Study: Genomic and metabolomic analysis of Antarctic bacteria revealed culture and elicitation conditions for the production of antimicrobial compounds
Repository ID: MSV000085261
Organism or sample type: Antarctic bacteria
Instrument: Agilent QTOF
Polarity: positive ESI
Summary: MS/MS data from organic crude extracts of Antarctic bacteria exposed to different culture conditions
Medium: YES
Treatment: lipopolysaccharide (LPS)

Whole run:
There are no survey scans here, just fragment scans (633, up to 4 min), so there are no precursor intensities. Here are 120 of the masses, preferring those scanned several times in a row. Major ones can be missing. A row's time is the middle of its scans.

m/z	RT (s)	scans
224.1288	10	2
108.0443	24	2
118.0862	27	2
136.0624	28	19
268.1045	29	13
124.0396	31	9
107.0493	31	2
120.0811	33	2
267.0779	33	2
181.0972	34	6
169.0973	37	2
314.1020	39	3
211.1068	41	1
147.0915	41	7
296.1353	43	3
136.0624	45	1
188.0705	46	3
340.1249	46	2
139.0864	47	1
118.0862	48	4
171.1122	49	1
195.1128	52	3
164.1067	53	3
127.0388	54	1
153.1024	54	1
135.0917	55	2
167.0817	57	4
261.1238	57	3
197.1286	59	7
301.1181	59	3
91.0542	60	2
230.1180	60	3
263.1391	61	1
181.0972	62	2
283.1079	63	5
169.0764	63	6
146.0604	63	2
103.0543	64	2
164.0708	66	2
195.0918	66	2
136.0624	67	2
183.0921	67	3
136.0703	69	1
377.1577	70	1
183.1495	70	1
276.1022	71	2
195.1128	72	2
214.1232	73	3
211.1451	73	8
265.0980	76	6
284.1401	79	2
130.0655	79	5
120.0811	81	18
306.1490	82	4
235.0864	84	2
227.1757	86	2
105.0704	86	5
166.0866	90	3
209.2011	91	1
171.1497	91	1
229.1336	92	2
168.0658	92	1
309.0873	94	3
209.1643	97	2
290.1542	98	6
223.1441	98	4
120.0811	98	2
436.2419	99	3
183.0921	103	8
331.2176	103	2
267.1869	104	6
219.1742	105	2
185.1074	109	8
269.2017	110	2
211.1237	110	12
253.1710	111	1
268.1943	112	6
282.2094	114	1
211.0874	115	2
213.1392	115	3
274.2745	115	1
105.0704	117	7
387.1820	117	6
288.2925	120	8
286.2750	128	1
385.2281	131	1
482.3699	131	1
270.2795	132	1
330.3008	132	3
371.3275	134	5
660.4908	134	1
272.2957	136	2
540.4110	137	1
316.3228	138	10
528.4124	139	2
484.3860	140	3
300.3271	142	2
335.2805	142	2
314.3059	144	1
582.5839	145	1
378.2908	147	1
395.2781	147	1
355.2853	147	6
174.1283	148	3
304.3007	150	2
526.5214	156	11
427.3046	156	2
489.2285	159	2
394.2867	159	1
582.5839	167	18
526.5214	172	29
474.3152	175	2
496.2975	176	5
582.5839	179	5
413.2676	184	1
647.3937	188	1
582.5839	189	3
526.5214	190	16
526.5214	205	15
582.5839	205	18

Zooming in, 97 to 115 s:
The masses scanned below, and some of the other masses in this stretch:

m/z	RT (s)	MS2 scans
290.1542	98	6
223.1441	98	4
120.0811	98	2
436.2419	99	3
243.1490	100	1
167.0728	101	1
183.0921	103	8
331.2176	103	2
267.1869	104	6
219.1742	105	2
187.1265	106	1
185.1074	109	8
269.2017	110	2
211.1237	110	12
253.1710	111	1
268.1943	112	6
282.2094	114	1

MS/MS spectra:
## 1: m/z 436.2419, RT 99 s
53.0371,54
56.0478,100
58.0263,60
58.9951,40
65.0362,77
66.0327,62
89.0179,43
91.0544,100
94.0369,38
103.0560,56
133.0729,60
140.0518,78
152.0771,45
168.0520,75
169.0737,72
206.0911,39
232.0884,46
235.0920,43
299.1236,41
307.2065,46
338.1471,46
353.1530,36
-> By mass alone: 91.0544 C7H7+, 56.0478 C3H6N+. Often a marker: 91.0544 (benzyl or tropylium); isomers are possible. No confident formula. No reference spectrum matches.

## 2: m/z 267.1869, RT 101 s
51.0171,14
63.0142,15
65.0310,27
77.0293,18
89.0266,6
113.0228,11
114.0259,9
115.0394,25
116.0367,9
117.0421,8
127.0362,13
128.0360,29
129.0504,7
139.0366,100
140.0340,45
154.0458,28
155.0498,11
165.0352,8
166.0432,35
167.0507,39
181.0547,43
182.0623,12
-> Tentative composition C18H23N2+. A better scan would help confirm this. Some main peaks are unassigned, so the spectrum may be mixed.

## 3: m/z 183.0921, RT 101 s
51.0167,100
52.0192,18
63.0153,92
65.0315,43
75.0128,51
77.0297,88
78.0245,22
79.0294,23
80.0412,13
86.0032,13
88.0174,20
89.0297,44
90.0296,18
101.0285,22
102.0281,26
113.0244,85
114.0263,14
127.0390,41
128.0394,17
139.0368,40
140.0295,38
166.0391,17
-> The ion is C12H11N2+. A better scan would help confirm this. Some main peaks are unassigned, so the spectrum may be mixed.

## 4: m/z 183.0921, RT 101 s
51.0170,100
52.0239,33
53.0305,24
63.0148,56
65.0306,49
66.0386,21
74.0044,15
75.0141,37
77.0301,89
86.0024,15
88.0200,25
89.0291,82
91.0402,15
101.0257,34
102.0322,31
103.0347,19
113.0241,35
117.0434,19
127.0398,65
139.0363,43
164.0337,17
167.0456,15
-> The ion is C12H11N2+. A better scan would help confirm this. Some main peaks are unassigned, so the spectrum may be mixed.

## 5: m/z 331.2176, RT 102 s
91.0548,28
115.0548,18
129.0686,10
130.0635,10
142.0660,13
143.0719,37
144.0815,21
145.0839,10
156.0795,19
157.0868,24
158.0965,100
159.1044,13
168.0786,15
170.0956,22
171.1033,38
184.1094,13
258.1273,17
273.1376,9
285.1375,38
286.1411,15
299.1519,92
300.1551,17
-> Tentatively CN1C(=CC2=[N+](C)c3ccccc3C2(C)C)C(C)(C)c2ccccc21 (C23H27N2, [M]+). Confidence 0.59.
Candidates for C23H27N2 [M]+, with the chance of each: CN1C(=CC2=[N+](C)c3ccccc3C2(C)C)C(C)(C)c2ccccc21 (59%); not listed (41%)

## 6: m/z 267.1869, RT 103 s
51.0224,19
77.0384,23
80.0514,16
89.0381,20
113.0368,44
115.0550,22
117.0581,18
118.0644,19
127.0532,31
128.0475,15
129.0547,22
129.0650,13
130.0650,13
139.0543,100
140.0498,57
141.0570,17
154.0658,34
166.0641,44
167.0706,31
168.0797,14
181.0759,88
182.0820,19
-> Likely calcium adduct ion: CaC14H29NO+. Confidence 0.55.

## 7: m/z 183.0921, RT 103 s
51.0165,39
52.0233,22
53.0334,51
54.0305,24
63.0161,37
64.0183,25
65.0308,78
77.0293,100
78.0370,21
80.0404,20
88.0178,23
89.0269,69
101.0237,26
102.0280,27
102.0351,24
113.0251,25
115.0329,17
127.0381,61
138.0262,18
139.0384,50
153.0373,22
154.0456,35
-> By mass alone: 64.0183 C4H2N+. No confident formula. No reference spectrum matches.

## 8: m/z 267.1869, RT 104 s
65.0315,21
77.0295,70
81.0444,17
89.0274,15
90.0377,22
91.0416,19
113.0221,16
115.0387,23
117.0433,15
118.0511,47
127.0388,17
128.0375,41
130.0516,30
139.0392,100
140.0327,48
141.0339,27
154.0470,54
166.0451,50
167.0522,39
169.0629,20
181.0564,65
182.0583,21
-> Tentative composition C18H23N2+. A better scan would help confirm this. Some main peaks are unassigned, so the spectrum may be mixed.

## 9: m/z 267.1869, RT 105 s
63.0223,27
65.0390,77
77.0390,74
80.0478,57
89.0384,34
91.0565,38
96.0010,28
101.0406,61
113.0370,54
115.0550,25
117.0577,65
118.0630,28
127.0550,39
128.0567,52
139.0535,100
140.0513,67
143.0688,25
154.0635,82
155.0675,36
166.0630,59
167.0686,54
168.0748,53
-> The ion is C18H23N2+. A better scan would help confirm this. Confidence 0.93.

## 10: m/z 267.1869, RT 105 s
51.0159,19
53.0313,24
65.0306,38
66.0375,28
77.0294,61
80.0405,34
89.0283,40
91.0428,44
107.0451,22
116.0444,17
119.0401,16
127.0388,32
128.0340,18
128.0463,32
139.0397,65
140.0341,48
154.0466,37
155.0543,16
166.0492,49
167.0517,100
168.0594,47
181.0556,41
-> Tentative composition C18H23N2+. A better scan would help confirm this. Some main peaks are unassigned, so the spectrum may be mixed.

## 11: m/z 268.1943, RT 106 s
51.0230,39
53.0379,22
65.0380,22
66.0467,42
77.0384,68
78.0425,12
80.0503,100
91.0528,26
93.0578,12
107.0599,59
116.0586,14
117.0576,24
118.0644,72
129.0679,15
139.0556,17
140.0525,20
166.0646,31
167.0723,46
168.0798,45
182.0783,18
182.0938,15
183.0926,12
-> By mass alone: 51.0230 C4H3+. No confident formula. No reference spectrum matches.

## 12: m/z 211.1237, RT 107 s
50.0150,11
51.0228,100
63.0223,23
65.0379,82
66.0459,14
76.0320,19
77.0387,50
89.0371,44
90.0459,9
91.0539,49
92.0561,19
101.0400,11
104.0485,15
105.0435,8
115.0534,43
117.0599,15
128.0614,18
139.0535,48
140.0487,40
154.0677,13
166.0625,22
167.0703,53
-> Fragments: 91.0539 C7H7+, 77.0387 C6H5+, 65.0379 C5H5+, 51.0228 C4H3+. Ion C14H15N2+, likely [M+H]+ of C14H14N2; structure open. Confidence 0.88.
Candidates for C14H14N2 [M+H]+, with the chance of each: N,N-diphenylaziridin-1-amine, c1ccc(N(c2ccccc2)N2CC2)cc1 (7%); 2-ethenyl-1,1-diphenylhydrazine, C=CNN(c1ccccc1)c1ccccc1 (5%); not listed (88%)

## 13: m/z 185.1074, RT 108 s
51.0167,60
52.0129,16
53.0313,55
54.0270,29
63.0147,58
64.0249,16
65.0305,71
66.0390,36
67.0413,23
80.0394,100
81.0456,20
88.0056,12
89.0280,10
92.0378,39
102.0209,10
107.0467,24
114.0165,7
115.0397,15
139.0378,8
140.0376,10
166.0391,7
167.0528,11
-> The ion is C12H13N2+. A better scan would help confirm this. Some main peaks are unassigned, so the spectrum may be mixed.

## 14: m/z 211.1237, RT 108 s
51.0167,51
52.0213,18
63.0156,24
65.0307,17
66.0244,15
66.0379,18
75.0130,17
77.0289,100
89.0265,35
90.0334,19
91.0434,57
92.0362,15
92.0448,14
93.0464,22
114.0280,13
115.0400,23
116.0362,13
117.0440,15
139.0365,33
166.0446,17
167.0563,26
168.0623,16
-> The ion is C14H15N2+. A better scan would help confirm this. Some main peaks are unassigned, so the spectrum may be mixed.

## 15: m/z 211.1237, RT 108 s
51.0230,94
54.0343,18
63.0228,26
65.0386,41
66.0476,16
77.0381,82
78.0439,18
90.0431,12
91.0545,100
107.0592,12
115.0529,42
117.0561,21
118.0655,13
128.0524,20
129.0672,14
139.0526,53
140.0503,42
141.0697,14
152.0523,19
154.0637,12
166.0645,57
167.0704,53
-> Ion C14H15N2+, likely [M+H]+ of C14H14N2; structure open. Confidence 0.88.
Candidates for C14H14N2 [M+H]+, with the chance of each: N,N-diphenylaziridin-1-amine, c1ccc(N(c2ccccc2)N2CC2)cc1 (7%); 2-ethenyl-1,1-diphenylhydrazine, C=CNN(c1ccccc1)c1ccccc1 (5%); not listed (88%)

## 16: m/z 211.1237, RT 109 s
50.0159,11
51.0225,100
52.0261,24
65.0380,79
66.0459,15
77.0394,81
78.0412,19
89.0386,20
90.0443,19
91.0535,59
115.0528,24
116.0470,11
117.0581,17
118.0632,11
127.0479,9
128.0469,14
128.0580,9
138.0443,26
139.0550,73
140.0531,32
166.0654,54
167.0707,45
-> Neutral losses: C2H7N to 166.0654. Ion C14H15N2+, likely [M+H]+ of C14H14N2; structure open. Confidence 0.88.
Candidates for C14H14N2 [M+H]+, with the chance of each: N,N-diphenylaziridin-1-amine, c1ccc(N(c2ccccc2)N2CC2)cc1 (7%); 2-ethenyl-1,1-diphenylhydrazine, C=CNN(c1ccccc1)c1ccccc1 (5%); not listed (88%)

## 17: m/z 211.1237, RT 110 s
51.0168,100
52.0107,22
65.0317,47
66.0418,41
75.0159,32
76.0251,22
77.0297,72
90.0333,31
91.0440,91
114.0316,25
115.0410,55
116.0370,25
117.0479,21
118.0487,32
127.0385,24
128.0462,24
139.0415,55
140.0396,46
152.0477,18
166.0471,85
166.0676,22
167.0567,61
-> Neutral losses: C2H7N to 166.0676. Tentative composition C14H15N2+. A better scan would help confirm this. Some main peaks are unassigned, so the spectrum may be mixed.

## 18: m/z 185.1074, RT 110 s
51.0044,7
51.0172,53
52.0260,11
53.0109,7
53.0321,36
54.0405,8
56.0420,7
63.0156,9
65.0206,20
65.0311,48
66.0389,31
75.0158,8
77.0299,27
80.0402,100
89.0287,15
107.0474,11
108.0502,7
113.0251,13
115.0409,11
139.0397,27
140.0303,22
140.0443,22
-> The ion is C12H13N2+. A better scan would help confirm this. Some main peaks are unassigned, so the spectrum may be mixed.

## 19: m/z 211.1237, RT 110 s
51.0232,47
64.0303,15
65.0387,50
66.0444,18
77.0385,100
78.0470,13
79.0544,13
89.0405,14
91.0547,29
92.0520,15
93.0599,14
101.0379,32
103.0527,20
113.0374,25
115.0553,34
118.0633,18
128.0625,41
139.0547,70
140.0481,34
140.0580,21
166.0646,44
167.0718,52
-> Ion C14H15N2+, likely [M+H]+ of C14H14N2; structure open. Confidence 0.86.
Candidates for C14H14N2 [M+H]+, with the chance of each: N,N-diphenylaziridin-1-amine, c1ccc(N(c2ccccc2)N2CC2)cc1 (7%); 2-ethenyl-1,1-diphenylhydrazine, C=CNN(c1ccccc1)c1ccccc1 (5%); not listed (88%)

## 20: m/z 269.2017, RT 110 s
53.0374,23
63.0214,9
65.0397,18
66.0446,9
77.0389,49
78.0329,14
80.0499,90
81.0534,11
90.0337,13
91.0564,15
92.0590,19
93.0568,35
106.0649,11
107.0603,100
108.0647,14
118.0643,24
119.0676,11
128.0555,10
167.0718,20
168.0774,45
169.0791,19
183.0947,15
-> Assigned ions: 107.0603 C6H7N2+, 80.0499 C5H6N+. Likely 6PPD, CC(C)CC(C)Nc1ccc(Nc2ccccc2)cc1 (C18H24N2, [M+H]+). Confidence 0.85.
Candidates for C18H24N2 [M+H]+, with the chance of each: 6PPD, CC(C)CC(C)Nc1ccc(Nc2ccccc2)cc1 (85%); 4-N-hexan-2-yl-1-N-phenylbenzene-1,4-diamine, CCCCC(C)Nc1ccc(Nc2ccccc2)cc1 (4%); not listed (11%)

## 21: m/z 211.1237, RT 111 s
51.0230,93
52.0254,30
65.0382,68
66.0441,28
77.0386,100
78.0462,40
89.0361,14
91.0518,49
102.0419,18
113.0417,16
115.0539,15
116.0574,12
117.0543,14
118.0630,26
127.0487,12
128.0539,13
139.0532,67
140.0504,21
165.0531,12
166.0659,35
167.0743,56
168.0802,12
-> Neutral losses: C2H7N to 166.0659. Assigned product ions: 166.0659 C12H8N+, 140.0504 C10H6N+, 139.0532 C11H7+, 77.0386 C6H5+, 65.0382 C5H5+, 51.0230 C4H3+. Ion C14H15N2+, likely [M+H]+ of C14H14N2; structure open. Confidence 0.88.
Candidates for C14H14N2 [M+H]+, with the chance of each: N,N-diphenylaziridin-1-amine, c1ccc(N(c2ccccc2)N2CC2)cc1 (7%); 2-ethenyl-1,1-diphenylhydrazine, C=CNN(c1ccccc1)c1ccccc1 (5%); not listed (88%)

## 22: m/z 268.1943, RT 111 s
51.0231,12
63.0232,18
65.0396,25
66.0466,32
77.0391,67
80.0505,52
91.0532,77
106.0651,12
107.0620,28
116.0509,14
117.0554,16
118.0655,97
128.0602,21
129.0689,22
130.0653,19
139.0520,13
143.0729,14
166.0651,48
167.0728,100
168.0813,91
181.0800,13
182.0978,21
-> By mass alone: 80.0505 C5H6N+, 65.0396 C5H5+, 63.0232 C5H3+, 51.0231 C4H3+. No confident formula. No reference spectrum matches.

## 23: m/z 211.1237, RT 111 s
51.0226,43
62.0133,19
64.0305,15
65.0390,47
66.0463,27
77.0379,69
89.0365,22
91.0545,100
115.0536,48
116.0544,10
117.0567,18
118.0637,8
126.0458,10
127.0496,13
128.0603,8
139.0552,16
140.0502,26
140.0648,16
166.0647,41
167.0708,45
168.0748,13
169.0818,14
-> Neutral losses: C2H7N to 166.0647. Ion C14H15N2+, likely [M+H]+ of C14H14N2; structure open. Confidence 0.87.
Candidates for C14H14N2 [M+H]+, with the chance of each: N,N-diphenylaziridin-1-amine, c1ccc(N(c2ccccc2)N2CC2)cc1 (7%); 2-ethenyl-1,1-diphenylhydrazine, C=CNN(c1ccccc1)c1ccccc1 (5%); not listed (88%)

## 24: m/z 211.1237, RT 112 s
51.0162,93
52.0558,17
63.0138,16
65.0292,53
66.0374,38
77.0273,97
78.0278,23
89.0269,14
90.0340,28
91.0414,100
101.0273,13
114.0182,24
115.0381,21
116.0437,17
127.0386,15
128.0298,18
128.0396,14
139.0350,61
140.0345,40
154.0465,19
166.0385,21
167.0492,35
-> The ion is C14H15N2+. A better scan would help confirm this. Some main peaks are unassigned, so the spectrum may be mixed.

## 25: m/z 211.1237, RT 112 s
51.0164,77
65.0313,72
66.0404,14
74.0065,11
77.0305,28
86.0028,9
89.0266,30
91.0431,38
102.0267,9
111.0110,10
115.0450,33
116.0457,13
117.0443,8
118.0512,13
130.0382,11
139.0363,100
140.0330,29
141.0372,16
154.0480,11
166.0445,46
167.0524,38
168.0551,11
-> The ion is C14H15N2+. A better scan would help confirm this. Some main peaks are unassigned, so the spectrum may be mixed.

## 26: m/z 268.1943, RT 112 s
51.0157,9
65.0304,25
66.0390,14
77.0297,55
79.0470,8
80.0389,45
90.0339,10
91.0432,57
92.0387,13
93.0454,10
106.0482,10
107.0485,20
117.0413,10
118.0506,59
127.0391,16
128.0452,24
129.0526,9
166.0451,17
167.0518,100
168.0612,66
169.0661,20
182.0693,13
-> No confident formula. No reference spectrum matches.

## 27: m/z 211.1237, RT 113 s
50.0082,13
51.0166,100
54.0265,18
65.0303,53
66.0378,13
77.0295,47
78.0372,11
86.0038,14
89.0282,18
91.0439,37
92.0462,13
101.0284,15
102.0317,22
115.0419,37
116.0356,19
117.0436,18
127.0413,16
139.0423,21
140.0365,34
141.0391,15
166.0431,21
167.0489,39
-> The ion is C14H15N2+. A better scan would help confirm this. Some main peaks are unassigned, so the spectrum may be mixed.

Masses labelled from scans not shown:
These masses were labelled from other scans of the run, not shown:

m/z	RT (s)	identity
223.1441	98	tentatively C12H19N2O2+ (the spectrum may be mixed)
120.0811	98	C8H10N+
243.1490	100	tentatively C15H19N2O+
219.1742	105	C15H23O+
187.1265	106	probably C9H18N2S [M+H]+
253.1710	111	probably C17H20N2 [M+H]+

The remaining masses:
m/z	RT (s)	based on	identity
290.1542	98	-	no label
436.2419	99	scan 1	no label
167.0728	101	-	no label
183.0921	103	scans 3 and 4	probably C12H11N2+ (the spectrum may be mixed)
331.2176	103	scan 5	tentatively CN1C(=CC2=[N+](C)c3ccccc3C2(C)C)C(C)(C)c2ccccc21, C23H27N2 [M]+, usually a lab contaminant
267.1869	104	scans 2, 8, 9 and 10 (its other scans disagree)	tentatively C18H23N2+ (the spectrum may be mixed)
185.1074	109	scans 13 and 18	probably C12H13N2+ (the spectrum may be mixed)
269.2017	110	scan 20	likely 6PPD, C18H24N2 [M+H]+, usually a lab contaminant
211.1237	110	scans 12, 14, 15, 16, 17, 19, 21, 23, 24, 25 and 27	probably C14H14N2 [M+H]+
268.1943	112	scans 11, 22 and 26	no label
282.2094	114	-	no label